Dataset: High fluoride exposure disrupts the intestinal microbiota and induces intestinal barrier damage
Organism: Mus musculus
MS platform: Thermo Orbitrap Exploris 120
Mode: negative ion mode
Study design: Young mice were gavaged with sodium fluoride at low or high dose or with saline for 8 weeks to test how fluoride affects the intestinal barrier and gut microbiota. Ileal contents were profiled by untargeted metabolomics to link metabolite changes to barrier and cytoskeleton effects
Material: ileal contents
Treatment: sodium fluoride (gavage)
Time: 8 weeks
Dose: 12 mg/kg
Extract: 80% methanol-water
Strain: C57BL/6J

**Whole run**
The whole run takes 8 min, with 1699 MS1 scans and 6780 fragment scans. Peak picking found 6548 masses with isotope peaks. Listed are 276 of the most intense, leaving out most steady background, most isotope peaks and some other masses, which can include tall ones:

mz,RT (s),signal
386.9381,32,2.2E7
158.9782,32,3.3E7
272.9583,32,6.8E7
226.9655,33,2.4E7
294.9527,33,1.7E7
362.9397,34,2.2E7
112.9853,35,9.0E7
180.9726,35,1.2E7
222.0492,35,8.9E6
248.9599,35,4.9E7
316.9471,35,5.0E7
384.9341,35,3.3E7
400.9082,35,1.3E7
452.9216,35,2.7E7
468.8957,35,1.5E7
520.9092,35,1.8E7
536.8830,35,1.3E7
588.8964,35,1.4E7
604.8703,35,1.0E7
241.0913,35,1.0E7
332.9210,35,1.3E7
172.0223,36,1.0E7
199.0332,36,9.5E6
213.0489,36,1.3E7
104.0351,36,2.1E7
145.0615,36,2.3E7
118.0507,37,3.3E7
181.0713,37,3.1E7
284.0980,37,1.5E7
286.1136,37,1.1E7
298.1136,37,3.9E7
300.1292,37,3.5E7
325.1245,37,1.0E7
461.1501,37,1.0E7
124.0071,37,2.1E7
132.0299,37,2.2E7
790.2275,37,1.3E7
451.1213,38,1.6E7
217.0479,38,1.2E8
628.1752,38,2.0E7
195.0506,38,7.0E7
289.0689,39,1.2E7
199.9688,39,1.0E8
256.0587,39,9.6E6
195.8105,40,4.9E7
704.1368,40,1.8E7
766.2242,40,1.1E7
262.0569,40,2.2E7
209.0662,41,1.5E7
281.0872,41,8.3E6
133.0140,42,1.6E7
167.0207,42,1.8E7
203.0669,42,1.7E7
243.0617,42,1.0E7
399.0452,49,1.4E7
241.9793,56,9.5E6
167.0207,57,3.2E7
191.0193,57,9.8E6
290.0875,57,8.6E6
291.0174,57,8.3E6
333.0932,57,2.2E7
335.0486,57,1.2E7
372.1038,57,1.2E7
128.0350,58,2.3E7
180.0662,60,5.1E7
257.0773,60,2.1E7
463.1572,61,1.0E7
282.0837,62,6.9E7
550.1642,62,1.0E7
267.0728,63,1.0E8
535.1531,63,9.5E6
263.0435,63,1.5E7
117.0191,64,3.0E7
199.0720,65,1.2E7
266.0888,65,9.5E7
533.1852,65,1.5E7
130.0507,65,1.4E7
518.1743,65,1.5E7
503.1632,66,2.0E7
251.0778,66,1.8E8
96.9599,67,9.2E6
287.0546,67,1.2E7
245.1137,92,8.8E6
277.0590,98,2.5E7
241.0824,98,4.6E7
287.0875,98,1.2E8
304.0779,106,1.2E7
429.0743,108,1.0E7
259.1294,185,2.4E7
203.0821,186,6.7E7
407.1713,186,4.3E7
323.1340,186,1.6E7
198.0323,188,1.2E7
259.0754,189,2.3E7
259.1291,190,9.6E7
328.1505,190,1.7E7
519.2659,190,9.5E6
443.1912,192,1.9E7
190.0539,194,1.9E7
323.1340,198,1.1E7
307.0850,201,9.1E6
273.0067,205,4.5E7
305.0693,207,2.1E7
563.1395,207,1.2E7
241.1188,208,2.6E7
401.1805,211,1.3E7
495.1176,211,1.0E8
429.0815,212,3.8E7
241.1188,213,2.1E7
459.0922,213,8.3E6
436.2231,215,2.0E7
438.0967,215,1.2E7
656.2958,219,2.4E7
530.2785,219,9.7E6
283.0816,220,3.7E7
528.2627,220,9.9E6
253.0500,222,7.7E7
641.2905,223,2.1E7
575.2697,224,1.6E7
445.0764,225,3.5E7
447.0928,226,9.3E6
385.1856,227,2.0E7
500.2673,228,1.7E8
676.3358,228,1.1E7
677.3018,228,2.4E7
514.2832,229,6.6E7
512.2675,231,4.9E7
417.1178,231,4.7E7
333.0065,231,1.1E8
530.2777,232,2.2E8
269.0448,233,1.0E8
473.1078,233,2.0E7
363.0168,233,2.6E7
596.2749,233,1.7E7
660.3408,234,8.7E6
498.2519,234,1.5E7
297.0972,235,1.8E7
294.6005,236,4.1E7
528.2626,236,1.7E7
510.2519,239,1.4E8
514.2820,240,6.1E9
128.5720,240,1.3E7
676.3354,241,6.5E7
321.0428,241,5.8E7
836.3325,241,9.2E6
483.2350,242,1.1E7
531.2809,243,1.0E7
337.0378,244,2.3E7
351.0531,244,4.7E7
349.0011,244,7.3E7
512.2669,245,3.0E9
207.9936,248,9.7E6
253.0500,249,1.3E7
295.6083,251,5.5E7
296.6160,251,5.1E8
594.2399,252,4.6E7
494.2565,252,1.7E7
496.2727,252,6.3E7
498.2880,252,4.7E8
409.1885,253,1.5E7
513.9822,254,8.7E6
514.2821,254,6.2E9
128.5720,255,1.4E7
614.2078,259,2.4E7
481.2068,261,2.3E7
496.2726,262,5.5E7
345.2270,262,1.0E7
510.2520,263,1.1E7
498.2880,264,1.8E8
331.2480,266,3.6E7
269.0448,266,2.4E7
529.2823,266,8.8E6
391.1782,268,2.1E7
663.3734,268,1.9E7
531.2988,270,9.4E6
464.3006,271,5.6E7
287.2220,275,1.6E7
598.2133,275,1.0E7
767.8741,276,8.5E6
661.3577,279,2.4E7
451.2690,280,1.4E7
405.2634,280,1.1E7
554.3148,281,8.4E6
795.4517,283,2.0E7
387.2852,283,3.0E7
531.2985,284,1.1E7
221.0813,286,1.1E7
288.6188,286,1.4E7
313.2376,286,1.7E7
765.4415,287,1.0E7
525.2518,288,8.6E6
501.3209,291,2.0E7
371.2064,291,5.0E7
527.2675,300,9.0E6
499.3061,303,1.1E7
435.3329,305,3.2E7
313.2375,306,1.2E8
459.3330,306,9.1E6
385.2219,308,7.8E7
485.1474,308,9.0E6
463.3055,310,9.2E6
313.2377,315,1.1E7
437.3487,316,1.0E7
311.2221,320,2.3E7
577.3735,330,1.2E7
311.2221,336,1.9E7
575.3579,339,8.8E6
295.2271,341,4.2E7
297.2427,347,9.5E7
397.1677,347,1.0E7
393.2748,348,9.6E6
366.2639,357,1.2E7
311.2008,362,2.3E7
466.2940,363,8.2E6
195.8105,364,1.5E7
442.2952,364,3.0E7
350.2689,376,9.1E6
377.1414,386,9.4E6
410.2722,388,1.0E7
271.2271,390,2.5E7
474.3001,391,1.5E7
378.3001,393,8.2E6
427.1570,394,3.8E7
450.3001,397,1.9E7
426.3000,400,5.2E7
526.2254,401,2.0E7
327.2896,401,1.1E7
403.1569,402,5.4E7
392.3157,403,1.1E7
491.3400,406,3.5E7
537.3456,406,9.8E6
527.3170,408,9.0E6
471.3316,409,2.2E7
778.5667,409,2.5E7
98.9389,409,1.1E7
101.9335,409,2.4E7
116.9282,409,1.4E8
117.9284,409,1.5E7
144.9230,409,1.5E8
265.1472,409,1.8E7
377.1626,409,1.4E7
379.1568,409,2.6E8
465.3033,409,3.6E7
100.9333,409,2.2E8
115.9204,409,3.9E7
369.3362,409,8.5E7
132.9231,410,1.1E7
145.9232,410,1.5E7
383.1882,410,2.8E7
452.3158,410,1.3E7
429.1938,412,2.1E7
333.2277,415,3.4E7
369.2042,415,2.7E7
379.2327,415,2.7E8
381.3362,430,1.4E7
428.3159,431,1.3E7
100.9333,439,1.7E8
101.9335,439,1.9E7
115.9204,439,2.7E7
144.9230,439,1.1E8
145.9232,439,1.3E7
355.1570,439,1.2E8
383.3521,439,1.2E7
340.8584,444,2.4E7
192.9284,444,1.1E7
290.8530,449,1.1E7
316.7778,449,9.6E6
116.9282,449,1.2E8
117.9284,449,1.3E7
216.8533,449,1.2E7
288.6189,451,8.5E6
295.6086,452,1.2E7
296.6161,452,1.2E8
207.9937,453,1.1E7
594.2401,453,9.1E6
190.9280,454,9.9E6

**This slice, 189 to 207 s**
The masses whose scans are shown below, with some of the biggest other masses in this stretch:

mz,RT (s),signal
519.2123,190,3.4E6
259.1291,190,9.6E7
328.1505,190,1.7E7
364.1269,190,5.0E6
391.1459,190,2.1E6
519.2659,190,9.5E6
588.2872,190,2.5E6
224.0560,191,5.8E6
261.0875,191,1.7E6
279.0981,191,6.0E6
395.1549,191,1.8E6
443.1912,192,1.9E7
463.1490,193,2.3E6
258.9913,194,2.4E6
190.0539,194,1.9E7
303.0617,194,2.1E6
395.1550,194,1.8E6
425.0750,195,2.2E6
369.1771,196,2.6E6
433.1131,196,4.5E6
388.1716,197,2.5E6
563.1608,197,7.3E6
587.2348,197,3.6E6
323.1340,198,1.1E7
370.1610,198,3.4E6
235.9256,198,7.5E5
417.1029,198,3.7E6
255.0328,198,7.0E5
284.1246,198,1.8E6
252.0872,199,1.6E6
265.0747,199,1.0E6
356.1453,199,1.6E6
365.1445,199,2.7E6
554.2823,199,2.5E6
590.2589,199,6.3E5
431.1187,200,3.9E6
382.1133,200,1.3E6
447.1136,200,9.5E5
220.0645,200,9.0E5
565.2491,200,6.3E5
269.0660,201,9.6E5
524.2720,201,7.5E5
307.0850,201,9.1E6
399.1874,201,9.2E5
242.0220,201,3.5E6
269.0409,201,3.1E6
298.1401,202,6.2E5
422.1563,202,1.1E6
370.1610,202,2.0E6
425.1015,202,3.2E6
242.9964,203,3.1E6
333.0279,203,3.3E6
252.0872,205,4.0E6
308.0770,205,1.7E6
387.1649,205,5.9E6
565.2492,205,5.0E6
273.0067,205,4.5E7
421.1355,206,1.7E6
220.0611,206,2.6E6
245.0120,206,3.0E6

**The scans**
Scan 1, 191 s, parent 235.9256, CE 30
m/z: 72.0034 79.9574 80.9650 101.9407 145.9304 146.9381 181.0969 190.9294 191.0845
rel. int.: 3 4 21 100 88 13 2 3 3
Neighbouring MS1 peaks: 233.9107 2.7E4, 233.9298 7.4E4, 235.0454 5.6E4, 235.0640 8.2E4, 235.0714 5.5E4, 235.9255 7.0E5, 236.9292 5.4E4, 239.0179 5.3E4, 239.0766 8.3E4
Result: Likely inorganic or metal-containing ion. A better scan would help confirm this.

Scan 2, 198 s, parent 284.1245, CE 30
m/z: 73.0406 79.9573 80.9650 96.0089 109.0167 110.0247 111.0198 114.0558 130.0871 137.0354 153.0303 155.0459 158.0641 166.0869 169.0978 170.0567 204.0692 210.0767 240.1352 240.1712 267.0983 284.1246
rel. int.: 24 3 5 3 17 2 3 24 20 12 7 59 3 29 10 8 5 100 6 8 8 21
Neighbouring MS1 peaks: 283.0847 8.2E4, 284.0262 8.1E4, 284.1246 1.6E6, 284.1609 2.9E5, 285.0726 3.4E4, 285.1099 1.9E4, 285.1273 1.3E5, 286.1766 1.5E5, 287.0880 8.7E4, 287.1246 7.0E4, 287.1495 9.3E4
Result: Tentative composition C12H18N3O5-.
Annotated peaks:
  73.0406 C2H5N2O-
  109.0167 C5H3NO2-•
  114.0558 C5H8NO2- (C7H10N2O3 lost)
  130.0871 C6H12NO2- (C6H6N2O3 lost)
  137.0354 C6H5N2O2- (C6H13NO3 lost)
  153.0303 C6H5N2O3- (C6H13NO2 lost)
  155.0459 C6H7N2O3- (C6H11NO2 lost)
  166.0869 C9H12NO2- (C3H6N2O3 lost)
  169.0978 C8H13N2O2- (C4H5NO3 lost)
  170.0567 C6H8N3O3- (C6H10O2 lost)
  210.0767 C10H12NO4- (C2H6N2O lost)
  240.1352 C11H18N3O3- (CO2 lost)
  267.0983 C12H15N2O5- (NH3 lost)
  284.1246 C12H18N3O5- precursor

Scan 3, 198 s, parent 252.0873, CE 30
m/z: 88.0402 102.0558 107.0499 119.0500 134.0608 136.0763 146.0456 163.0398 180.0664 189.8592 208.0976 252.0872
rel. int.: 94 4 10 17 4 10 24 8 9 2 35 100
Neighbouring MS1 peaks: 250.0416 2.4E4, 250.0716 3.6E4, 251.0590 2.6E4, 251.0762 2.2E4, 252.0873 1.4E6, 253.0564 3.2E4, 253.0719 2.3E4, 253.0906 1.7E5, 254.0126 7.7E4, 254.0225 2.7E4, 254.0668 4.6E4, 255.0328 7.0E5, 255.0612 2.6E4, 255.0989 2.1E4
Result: Putatively N-Lactoyl-tyrosine (N-Lac-Tyr) (C12H15NO5, [M-H]-): CC(O)C(O)=NC(Cc1ccc(O)cc1)C(=O)O Isomers are not excluded.
Annotated peaks:
  88.0402 C3H6NO2- (C9H8O3 lost)
  102.0558 C4H8NO2- (C8H6O3 lost)
  107.0499 C7H7O- (C5H7NO4 lost)
  119.0500 C8H7O- (C4H7NO4 lost)
  134.0608 C8H8NO- (C4H6O4 lost)
  136.0763 C8H10NO- (C4H4O4 lost)
  146.0456 C5H8NO4- (C7H6O lost)
  163.0398 C9H7O3- (C3H7NO2 lost)
  180.0664 C9H10NO3- (C3H4O2 lost)
  208.0976 C11H14NO3- (CO2 lost)
  252.0872 C12H14NO5- precursor

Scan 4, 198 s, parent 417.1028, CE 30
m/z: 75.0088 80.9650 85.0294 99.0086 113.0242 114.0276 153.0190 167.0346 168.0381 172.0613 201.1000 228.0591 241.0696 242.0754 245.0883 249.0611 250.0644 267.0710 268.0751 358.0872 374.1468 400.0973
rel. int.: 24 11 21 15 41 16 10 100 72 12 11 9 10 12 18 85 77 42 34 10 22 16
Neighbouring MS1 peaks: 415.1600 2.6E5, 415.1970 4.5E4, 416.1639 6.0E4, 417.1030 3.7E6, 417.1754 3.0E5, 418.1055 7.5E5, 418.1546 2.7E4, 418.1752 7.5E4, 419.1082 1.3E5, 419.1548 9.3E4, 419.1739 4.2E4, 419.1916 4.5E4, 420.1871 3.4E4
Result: Likely formula C17H22O12 ([M-H]-, ion C17H21O12-).
Annotated peaks:
  75.0088 C2H3O3-
  85.0294 C4H5O2-
  99.0086 C4H3O3-
  113.0242 C5H5O3-
  153.0190 C7H5O4-
  167.0346 C8H7O4-
  249.0611 C9H13O8- (C8H8O4 lost)
  267.0710 C9H15O9- (C8H6O3 lost)

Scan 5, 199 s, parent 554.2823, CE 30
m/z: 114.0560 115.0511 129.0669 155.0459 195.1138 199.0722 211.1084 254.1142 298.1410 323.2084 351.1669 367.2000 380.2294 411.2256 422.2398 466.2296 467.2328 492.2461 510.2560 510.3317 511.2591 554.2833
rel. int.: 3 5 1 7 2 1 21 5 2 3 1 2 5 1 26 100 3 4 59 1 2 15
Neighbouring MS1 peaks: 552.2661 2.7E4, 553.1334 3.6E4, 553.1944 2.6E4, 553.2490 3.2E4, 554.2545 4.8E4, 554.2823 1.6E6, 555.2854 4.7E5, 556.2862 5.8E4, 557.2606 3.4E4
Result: Likely formula C25H41N5O9 ([M-H]-, ion C25H40N5O9-). Likely class: Polypeptides.
Candidates for C25H41N5O9 [M-H]-, with the chance of each:
  20% CC(=O)NC(C(=O)NC(C(=O)NC(C(=O)N1CCCC1C(=O)N1CCCC1C(=O)O)C(C)C)C(C)O)C(C)O (in silico)
  80% none of these
Annotated peaks:
  115.0511 C4H7N2O2-
  155.0459 C6H7N2O3-
  211.1084 C10H15N2O3-
  254.1142 C11H16N3O4-
  380.2294 C18H30N5O4- (C7H10O5 lost)
  422.2398 C20H32N5O5- (C5H8O4 lost)
  466.2296 C21H32N5O7- (C4H8O2 lost)
  510.2560 C23H36N5O8- (C2H4O lost)
  554.2833 C25H40N5O9- precursor

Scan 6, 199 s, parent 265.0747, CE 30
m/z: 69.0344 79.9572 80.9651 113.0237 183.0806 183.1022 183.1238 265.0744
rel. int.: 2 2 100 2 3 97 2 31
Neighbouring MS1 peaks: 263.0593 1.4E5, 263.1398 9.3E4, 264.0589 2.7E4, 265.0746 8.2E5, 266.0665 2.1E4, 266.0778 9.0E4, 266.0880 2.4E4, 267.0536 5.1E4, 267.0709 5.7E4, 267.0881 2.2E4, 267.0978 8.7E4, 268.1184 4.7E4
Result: Ion formula C10H17O6S-; adduct and structure open.
Annotated peaks:
  80.9651 HO3S- (C10H16O3 lost)
  183.1022 C10H15O3- (H2O3S lost)
  265.0744 C10H17O6S- precursor

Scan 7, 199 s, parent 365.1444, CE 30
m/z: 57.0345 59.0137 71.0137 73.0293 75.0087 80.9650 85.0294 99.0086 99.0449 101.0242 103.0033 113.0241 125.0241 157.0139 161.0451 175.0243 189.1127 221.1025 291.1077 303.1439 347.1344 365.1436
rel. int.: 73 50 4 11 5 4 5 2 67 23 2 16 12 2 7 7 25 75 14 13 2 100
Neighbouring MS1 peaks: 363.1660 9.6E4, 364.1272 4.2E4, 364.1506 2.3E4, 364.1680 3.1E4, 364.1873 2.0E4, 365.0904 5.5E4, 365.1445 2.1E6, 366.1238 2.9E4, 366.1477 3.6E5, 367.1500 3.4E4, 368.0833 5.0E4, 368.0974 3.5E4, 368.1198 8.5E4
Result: Ion formula C15H25O10-; adduct and structure open.
Annotated peaks:
  57.0345 C3H5O-
  59.0137 C2H3O2-
  71.0137 C3H3O2-
  73.0293 C3H5O2-
  75.0087 C2H3O3-
  85.0294 C4H5O2-
  99.0449 C5H7O2-
  101.0242 C4H5O3-
  113.0241 C5H5O3-
  125.0241 C6H5O3-
  161.0451 C6H9O5-
  175.0243 C6H7O6- (C9H18O4 lost)
  189.1127 C9H17O4- (C6H8O6 lost)
  221.1025 C9H17O6- (C6H8O4 lost)
  291.1077 C12H19O8- (C3H6O2 lost)
  303.1439 C14H23O7- (CH2O3 lost)
  365.1436 C15H25O10- precursor

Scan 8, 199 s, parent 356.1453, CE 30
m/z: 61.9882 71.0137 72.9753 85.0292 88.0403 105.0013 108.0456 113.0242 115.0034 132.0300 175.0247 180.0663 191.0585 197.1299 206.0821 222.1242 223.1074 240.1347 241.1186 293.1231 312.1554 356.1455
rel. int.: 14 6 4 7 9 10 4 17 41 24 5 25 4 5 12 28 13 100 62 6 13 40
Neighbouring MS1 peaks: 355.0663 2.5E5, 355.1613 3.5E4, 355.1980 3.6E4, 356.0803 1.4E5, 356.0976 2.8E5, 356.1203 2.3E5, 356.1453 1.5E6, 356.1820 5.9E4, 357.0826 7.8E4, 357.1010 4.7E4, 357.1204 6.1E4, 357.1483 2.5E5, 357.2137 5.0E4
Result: Ion formula C15H22N3O7-; adduct and structure open.
Annotated peaks:
  71.0137 C3H3O2-
  85.0292 C4H5O2-
  88.0403 C3H6NO2-
  108.0456 C6H6NO-
  113.0242 C5H5O3-
  115.0034 C4H3O4-
  132.0300 C4H6NO4-
  175.0247 C6H7O6- (C9H15N3O lost)
  180.0663 C9H10NO3- (C6H12N2O4 lost)
  197.1299 C10H17N2O2- (C5H5NO5 lost)
  206.0821 C11H12NO3- (C4H10N2O4 lost)
  222.1242 C11H16N3O2- (C4H6O5 lost)
  223.1074 C11H15N2O3- (C4H7NO4 lost)
  240.1347 C11H18N3O3- (C4H4O4 lost)
  241.1186 C11H17N2O4- (C4H5NO3 lost)
  312.1554 C14H22N3O5- (CO2 lost)
  356.1455 C15H22N3O7- precursor

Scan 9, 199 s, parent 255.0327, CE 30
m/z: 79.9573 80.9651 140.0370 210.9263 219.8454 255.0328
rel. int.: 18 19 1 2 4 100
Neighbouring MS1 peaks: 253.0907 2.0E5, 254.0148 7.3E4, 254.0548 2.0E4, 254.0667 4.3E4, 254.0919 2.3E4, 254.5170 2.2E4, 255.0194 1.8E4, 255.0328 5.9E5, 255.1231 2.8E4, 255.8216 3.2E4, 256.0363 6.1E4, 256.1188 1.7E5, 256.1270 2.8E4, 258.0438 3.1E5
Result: Likely formula C11H12O5S ([M-H]-, ion C11H11O5S-).
Candidates for C11H12O5S [M-H]-, with the chance of each:
  5% 1,4-dihydroxy-2-methyl-3H-naphthalene-2-sulfonic acid, CC1(S(=O)(=O)O)CC(O)=c2ccccc2=C1O
  4% 2-methoxycarbonyl-3-phenylprop-2-ene-1-sulfonic acid, COC(=O)C(=Cc1ccccc1)CS(=O)(=O)O
  3% O=S(=O)(O)C1=COC=C(CC2=CC=CCC2)O1
  88% none of these
Annotated peaks:
  80.9651 HO3S- (C11H10O2 lost)
  255.0328 C11H11O5S- precursor

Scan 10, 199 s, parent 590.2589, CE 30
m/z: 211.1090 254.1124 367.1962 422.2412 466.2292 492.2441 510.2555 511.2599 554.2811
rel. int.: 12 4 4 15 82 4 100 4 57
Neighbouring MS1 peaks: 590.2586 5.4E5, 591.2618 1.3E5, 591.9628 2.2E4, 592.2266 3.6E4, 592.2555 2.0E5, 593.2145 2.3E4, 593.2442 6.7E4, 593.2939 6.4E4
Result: Appears at about the same time as scan 5, and together they fit one molecule, C25H41N5O9, as [M-H]- there and [M+Cl]- here. That would make the ion C25H41ClN5O9-.
Annotated peaks:
  211.1090 C10H15N2O3-
  466.2292 C21H32N5O7- (C4H9ClO2 lost)
  510.2555 C23H36N5O8- (C2H5ClO lost)
  554.2811 C25H40N5O9- (HCl lost)

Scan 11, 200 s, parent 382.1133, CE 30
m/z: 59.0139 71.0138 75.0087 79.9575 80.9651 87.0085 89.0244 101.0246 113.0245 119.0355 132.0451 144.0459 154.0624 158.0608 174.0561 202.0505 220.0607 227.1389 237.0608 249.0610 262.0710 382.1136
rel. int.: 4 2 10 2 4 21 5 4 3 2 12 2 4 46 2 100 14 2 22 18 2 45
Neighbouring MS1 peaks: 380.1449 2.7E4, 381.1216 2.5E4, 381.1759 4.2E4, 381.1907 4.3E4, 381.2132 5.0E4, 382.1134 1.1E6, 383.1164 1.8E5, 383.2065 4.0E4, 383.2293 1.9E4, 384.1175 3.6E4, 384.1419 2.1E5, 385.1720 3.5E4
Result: Likely formula C17H21NO9 ([M-H]-, ion C17H20NO9-).
Candidates for C17H21NO9 [M-H]-, with the chance of each:
  9% O=C(O)C(Cc1c[nH]c2ccc(O)cc12)OC1OC(CO)C(O)C(O)C1O (in silico)
  3% O=C(O)C(CC1C(=O)Nc2ccccc21)OC1OC(CO)C(O)C(O)C1O (in silico)
  88% none of these
Annotated peaks:
  75.0087 C2H3O3-
  87.0085 C3H3O3-
  89.0244 C3H5O3-
  101.0246 C4H5O3-
  132.0451 C8H6NO-
  158.0608 C10H8NO-
  202.0505 C11H8NO3- (C6H12O6 lost)
  220.0607 C11H10NO4- (C6H10O5 lost)
  237.0608 C8H13O8- (C9H7NO lost)
  249.0610 C9H13O8- (C8H7NO lost)
  382.1136 C17H20NO9- precursor

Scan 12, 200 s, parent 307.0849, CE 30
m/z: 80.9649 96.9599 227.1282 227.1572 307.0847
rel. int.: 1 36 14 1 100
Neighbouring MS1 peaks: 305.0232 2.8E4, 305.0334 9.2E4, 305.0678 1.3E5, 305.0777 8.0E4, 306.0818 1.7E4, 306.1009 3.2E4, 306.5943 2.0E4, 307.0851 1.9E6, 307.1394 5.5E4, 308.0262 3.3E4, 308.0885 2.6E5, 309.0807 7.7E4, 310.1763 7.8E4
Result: Likely formula C12H20O7S ([M-H]-, ion C12H19O7S-).
Annotated peaks:
  96.9599 HO4S-
  227.1282 C12H19O4- (SO3 lost)
  307.0847 C12H19O7S- precursor

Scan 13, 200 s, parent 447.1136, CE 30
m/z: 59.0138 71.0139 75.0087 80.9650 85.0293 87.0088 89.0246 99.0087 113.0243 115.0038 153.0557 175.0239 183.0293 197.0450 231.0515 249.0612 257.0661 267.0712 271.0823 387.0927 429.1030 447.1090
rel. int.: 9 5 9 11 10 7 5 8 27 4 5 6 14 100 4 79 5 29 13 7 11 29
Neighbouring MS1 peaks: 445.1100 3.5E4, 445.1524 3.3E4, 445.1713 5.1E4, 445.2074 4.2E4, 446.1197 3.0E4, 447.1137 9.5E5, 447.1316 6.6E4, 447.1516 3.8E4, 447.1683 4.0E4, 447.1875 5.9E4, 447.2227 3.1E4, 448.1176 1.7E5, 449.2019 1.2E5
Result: Ion formula C18H23O13-; adduct and structure open.
Annotated peaks:
  59.0138 C2H3O2-
  71.0139 C3H3O2-
  75.0087 C2H3O3-
  85.0293 C4H5O2-
  87.0088 C3H3O3-
  89.0246 C3H5O3-
  99.0087 C4H3O3-
  113.0243 C5H5O3-
  153.0557 C8H9O3-
  175.0239 C6H7O6-
  183.0293 C8H7O5-
  197.0450 C9H9O5-
  249.0612 C9H13O8- (C9H10O5 lost)
  257.0661 C11H13O7- (C7H10O6 lost)
  267.0712 C9H15O9- (C9H8O4 lost)
  271.0823 C12H15O7- (C6H8O6 lost)
  387.0927 C16H19O11- (C2H4O2 lost)
  429.1030 C18H21O12- (H2O lost)
  447.1090 C18H23O13- precursor

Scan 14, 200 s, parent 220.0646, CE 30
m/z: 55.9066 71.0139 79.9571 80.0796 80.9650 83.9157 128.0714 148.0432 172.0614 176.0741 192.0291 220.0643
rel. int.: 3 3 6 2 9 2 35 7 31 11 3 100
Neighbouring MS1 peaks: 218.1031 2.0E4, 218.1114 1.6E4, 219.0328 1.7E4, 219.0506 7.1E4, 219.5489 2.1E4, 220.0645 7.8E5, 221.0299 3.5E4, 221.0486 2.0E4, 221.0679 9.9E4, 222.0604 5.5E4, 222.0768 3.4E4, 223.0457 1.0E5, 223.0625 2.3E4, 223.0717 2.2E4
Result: Likely formula C8H15NO4S ([M-H]-, ion C8H14NO4S-).
Candidates for C8H15NO4S [M-H]-, with the chance of each:
  13% N-lactoyl-Methionine, CSCCC(NC(=O)C(C)O)C(=O)O
  10% 2-(1-carboxyethylamino)-4-methylsulfanylbutanoic acid, CSCCC(NC(C)C(=O)O)C(=O)O
  77% none of these
Annotated peaks:
  71.0139 C3H3O2- (C5H11NO2S lost)
  80.9650 HO3S- (C8H13NO lost)
  128.0714 C6H10NO2- (C2H4O2S lost)
  148.0432 C5H10NO2S- (C3H4O2 lost)
  172.0614 C7H10NO4- (CH4S lost)
  176.0741 C7H14NO2S- (CO2 lost)
  220.0643 C8H14NO4S- precursor

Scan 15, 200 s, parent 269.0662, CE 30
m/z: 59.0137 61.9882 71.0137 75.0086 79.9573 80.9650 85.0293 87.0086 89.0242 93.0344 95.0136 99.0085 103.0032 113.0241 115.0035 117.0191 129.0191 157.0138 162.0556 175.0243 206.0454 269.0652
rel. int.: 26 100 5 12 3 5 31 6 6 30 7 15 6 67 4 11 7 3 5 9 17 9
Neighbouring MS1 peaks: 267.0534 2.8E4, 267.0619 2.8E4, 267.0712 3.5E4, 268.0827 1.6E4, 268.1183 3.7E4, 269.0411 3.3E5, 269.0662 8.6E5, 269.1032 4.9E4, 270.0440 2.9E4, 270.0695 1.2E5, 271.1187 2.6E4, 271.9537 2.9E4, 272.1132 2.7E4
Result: Ion formula C12H13O7-; adduct and structure open.
Annotated peaks:
  59.0137 C2H3O2-
  71.0137 C3H3O2- (C9H10O5 lost)
  75.0086 C2H3O3- (C10H10O4 lost)
  85.0293 C4H5O2- (C8H8O5 lost)
  87.0086 C3H3O3- (C9H10O4 lost)
  89.0242 C3H5O3- (C9H8O4 lost)
  93.0344 C6H5O- (C6H8O6 lost)
  95.0136 C5H3O2- (C7H10O5 lost)
  99.0085 C4H3O3- (C8H10O4 lost)
  103.0032 C3H3O4- (C9H10O3 lost)
  113.0241 C5H5O3- (C7H8O4 lost)
  115.0035 C4H3O4- (C8H10O3 lost)
  117.0191 C4H5O4- (C8H8O3 lost)
  129.0191 C5H5O4- (C7H8O3 lost)
  175.0243 C6H7O6- (C6H6O lost)
  269.0652 C12H13O7- precursor

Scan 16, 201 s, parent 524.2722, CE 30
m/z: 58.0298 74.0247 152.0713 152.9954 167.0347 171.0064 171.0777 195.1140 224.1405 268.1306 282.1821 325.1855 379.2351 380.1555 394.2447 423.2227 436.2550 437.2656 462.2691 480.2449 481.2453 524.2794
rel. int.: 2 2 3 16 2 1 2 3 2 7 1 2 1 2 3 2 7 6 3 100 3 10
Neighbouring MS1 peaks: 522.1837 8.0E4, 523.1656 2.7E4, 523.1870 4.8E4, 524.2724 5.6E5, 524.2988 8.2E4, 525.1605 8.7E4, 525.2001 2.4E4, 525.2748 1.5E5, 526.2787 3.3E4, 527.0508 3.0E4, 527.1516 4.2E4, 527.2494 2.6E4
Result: Likely formula C24H39N5O8 ([M-H]-, ion C24H38N5O8-).
Annotated peaks:
  436.2550 C21H34N5O5- (C3H4O3 lost)
  437.2656 C23H37N2O6- (CHN3O2 lost)
  480.2449 C22H34N5O7- (C2H4O lost)

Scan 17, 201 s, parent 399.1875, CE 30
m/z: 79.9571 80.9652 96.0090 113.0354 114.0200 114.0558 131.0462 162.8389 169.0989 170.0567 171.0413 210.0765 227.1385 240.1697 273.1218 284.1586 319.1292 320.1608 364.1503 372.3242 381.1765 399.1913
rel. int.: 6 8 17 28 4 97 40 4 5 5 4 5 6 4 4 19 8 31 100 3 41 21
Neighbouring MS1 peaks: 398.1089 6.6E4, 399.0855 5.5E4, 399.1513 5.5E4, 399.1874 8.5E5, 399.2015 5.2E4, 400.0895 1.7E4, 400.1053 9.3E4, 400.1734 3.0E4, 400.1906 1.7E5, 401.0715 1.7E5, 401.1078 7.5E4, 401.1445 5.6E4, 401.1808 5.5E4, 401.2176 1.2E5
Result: Likely formula C17H28N4O7 ([M-H]-, ion C17H27N4O7-). Likely class: Polypeptides.
Candidates for C17H28N4O7 [M-H]-, with the chance of each:
  9% CCC(C)C(NC(=O)CNC(=O)C(N)CC(=O)O)C(=O)N1CCCC1C(=O)O (in silico)
  7% CC(C)CC(NC(=O)CNC(=O)C(N)CC(=O)O)C(=O)N1CCCC1C(=O)O (in silico)
  84% none of these
Annotated peaks:
  96.0090 C4H2NO2-
  113.0354 C4H5N2O2-
  114.0558 C5H8NO2-
  131.0462 C4H7N2O3-
  169.0989 C8H13N2O2-
  170.0567 C6H8N3O3-
  171.0413 C6H7N2O4-
  210.0765 C10H12NO4- (C7H15N3O3 lost)
  319.1292 C16H19N2O5-
  320.1608 C16H22N3O4- (CH5NO3 lost)
  364.1503 C17H22N3O6- (H2O + NH3 lost)
  381.1765 C17H25N4O6- (H2O lost)
  399.1913 C17H27N4O7- precursor

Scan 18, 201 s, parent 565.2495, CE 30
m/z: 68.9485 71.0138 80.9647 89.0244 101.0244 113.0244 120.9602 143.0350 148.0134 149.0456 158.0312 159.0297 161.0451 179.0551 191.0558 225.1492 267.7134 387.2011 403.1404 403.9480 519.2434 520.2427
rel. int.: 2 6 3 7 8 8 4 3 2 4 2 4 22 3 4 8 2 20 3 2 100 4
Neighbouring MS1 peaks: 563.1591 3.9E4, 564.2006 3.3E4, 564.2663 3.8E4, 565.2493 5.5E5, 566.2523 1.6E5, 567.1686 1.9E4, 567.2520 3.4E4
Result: Level 3: related to the [M+HCOO]- ion of 2-Cyclohexen-1-one, 3,5,5-trimethyl-4-[3-[(6-O-beta-D-xylopyranosyl-beta-D-glucopyranosyl)oxy]butyl]-, CC1=C(CCC(C)OC2OC(COC3OCC(O)C(O)C3O)C(O)C(O)C2O)C(C)(C)CC(=O)C1, with +O (+15.9949 Da). 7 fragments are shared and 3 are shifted. Ion C25H41O14-, neutral C24H40O12. Likely change: an extra oxygen (hydroxylated or oxidized form). Treat the relationship as a lead only.
Annotated peaks:
  89.0244 C3H5O3-
  101.0244 C4H5O3-
  113.0244 C5H5O3-
  149.0456 C5H9O5-
  159.0297 C6H7O5-
  161.0451 C6H9O5-
  191.0558 C7H11O6-
  225.1492 C13H21O3-
  387.2011 C19H31O8- (C6H10O6 lost)
  519.2434 C24H39O12- (CH2O2 lost)

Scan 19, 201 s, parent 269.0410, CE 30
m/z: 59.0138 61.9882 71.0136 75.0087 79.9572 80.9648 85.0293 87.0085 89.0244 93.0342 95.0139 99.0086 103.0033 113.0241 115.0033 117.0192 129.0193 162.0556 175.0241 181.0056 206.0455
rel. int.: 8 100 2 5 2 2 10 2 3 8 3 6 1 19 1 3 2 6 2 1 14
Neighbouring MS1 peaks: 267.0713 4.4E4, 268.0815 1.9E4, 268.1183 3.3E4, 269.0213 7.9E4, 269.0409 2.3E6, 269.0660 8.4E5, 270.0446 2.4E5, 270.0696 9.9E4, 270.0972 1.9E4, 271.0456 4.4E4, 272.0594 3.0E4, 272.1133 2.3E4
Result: Ion formula C10H9N2O7-; adduct and structure open.
Annotated peaks:
  59.0138 C2H3O2-
  75.0087 C2H3O3- (C8H6N2O4 lost)
  85.0293 C4H5O2- (C6H4N2O5 lost)
  93.0342 C6H5O- (C4H4N2O6 lost)
  99.0086 C4H3O3- (C6H6N2O4 lost)
  113.0241 C5H5O3- (C5H4N2O4 lost)
  162.0556 C9H8NO2- (CHNO5 lost)

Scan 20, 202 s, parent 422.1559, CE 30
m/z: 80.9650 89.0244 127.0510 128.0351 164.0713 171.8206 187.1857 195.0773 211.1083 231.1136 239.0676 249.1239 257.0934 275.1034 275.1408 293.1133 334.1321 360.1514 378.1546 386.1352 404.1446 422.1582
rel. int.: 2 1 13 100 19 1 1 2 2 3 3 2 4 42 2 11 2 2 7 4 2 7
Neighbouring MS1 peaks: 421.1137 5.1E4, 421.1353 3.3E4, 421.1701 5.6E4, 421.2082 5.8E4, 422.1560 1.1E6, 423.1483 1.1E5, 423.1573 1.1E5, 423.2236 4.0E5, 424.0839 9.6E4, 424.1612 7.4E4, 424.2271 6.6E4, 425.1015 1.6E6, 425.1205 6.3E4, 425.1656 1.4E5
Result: Likely formula C19H25N3O8 ([M-H]-, ion C19H24N3O8-).
Candidates for C19H25N3O8 [M-H]-, with the chance of each:
  23% Glu-Glu-Phe, NC(CCC(=O)O)C(=O)NC(CCC(=O)O)C(=O)NC(Cc1ccccc1)C(=O)O
  6% NC(CCC(=O)NC(CCC(=O)O)C(=O)NC(Cc1ccccc1)C(=O)O)C(=O)O (in silico)
  71% none of these
Annotated peaks:
  127.0510 C5H7N2O2-
  128.0351 C5H6NO3-
  164.0713 C9H10NO2-
  275.1034 C14H15N2O4- (C5H9NO4 lost)
  293.1133 C14H17N2O5- (C5H7NO3 lost)
  422.1582 C19H24N3O8- precursor

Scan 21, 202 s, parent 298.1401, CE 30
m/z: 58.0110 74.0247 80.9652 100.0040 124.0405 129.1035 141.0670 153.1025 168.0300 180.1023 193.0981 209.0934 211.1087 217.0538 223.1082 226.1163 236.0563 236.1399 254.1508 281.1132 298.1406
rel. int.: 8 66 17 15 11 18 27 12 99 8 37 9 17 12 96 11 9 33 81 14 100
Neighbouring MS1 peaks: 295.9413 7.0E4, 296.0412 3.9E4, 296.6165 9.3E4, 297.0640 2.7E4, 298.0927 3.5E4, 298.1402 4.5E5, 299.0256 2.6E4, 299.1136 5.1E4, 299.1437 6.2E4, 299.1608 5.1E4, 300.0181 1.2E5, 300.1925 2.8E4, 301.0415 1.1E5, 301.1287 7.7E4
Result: Ion formula C13H20N3O5-; adduct and structure open.
Annotated peaks:
  74.0247 C2H4NO2-
  100.0040 C3H2NO3- (C10H18N2O2 lost)
  124.0405 C6H6NO2- (C7H14N2O3 lost)
  129.1035 C6H13N2O- (C7H7NO4 lost)
  141.0670 C6H9N2O2- (C7H11NO3 lost)
  153.1025 C8H13N2O- (C5H7NO4 lost)
  168.0300 C7H6NO4- (C6H14N2O lost)
  180.1023 C10H14NO2- (C3H6N2O3 lost)
  193.0981 C10H13N2O2- (C3H7NO3 lost)
  209.0934 C10H13N2O3- (C3H7NO2 lost)
  211.1087 C10H15N2O3- (C3H5NO2 lost)
  223.1082 C11H15N2O3- (C2H5NO2 lost)
  236.1399 C12H18N3O2- (CH2O3 lost)
  254.1508 C12H20N3O3- (CO2 lost)
  281.1132 C13H17N2O5- (NH3 lost)
  298.1406 C13H20N3O5- precursor

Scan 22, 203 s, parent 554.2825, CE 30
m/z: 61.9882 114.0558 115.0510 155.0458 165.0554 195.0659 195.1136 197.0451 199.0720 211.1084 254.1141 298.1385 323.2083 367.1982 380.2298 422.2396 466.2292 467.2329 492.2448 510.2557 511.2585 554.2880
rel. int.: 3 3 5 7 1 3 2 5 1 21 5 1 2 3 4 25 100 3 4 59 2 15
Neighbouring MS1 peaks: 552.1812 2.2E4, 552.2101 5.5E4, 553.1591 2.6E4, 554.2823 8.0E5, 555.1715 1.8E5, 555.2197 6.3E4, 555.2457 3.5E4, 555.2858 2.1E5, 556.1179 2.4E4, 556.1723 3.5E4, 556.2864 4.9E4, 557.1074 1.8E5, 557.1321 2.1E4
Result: Likely formula C25H41N5O9 ([M-H]-, ion C25H40N5O9-).
Candidates for C25H41N5O9 [M-H]-, with the chance of each:
  20% CC(=O)NC(C(=O)NC(C(=O)NC(C(=O)N1CCCC1C(=O)N1CCCC1C(=O)O)C(C)C)C(C)O)C(C)O (in silico)
  80% none of these
Annotated peaks:
  115.0510 C4H7N2O2-
  155.0458 C6H7N2O3-
  197.0451 C9H9O5-
  211.1084 C10H15N2O3-
  254.1141 C11H16N3O4-
  380.2298 C18H30N5O4- (C7H10O5 lost)
  422.2396 C20H32N5O5- (C5H8O4 lost)
  466.2292 C21H32N5O7- (C4H8O2 lost)
  510.2557 C23H36N5O8- (C2H4O lost)
  554.2880 C25H40N5O9- precursor

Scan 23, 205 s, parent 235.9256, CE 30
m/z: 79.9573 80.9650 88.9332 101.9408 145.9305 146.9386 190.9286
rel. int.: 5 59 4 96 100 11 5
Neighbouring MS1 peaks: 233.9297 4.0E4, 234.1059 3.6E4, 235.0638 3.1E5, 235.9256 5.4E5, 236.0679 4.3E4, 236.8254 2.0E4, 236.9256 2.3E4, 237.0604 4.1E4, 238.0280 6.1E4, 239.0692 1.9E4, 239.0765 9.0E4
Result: Likely inorganic or metal-containing ion.

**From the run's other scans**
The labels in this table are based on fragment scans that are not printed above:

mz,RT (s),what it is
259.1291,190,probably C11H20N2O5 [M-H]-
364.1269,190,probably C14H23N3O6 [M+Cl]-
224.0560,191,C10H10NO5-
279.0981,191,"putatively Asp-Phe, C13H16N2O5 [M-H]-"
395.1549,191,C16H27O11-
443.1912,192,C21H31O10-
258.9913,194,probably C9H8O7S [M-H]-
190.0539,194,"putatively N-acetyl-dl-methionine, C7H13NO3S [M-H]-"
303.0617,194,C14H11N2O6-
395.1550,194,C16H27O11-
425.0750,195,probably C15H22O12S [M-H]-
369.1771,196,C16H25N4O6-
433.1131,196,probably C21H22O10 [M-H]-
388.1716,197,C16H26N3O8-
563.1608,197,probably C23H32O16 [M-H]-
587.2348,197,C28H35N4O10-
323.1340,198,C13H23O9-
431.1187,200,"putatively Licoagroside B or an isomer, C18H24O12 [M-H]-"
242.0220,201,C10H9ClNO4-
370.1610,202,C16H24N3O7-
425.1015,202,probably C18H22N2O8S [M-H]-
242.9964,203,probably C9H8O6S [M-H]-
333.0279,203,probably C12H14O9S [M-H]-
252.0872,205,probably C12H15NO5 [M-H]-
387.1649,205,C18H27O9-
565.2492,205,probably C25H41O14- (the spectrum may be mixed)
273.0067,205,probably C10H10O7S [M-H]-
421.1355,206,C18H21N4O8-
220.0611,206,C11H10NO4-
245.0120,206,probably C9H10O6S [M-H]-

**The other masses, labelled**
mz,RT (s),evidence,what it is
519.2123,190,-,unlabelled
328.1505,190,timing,probably [M-H]- of the molecule that gives 364.1269 (C14H23N3O6)
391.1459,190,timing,probably [M+NO3]- of the molecule that gives 364.1269 (C14H23N3O6)
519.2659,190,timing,probably [2M-H]- of the molecule that gives 259.1291 (C11H20N2O5)
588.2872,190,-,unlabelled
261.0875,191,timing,probably [M-H-H2O]- of the molecule that gives 279.0981 (putatively Asp-Phe)
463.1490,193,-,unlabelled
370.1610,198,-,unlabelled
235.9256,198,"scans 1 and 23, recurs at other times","probably an inorganic or metal-containing ion (perhaps background, or a peak's tail)"
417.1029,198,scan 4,probably C17H22O12 [M-H]-
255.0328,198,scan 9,probably C11H12O5S [M-H]-
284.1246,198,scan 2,tentatively C12H18N3O5-
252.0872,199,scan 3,"putatively N-Lactoyl-tyrosine (N-Lac-Tyr), C12H15NO5 [M-H]-"
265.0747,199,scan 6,C10H17O6S-
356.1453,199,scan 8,C15H22N3O7-
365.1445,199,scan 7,C15H25O10-
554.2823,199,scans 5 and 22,probably C25H41N5O9 [M-H]-
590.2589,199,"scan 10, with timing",probably [M+Cl]- of the molecule that gives 554.2823 (C25H41N5O9)
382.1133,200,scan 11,probably C17H21NO9 [M-H]-
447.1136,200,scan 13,C18H23O13-
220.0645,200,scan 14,probably C8H15NO4S [M-H]-
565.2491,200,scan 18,probably C24H40O12 [M+HCOO]-
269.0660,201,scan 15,C12H13O7-
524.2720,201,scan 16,probably C24H39N5O8 [M-H]-
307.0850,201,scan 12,probably C12H20O7S [M-H]-
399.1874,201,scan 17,probably C17H28N4O7 [M-H]-
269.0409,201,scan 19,C10H9N2O7-
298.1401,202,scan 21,C13H20N3O5-
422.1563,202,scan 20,probably C19H25N3O8 [M-H]-
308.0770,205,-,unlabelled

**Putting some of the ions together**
- At 190 s, 2 masses probably come from one molecule, C11H20N2O5: 259.1291 [M-H]- and 519.2659 [2M-H]-.
- At 190 s, 3 masses probably come from one molecule, C14H23N3O6: 364.1269 [M+Cl]-, 328.1505 [M-H]- and 391.1459 [M+NO3]-.
- At 191 s, 2 masses probably come from one molecule, putatively Asp-Phe (C13H16N2O5): 279.0981 [M-H]- and 261.0875 [M-H-H2O]-.
- At 199 s, 2 masses probably come from one molecule, C25H41N5O9: 554.2823 [M-H]- and 590.2589 [M+Cl]-.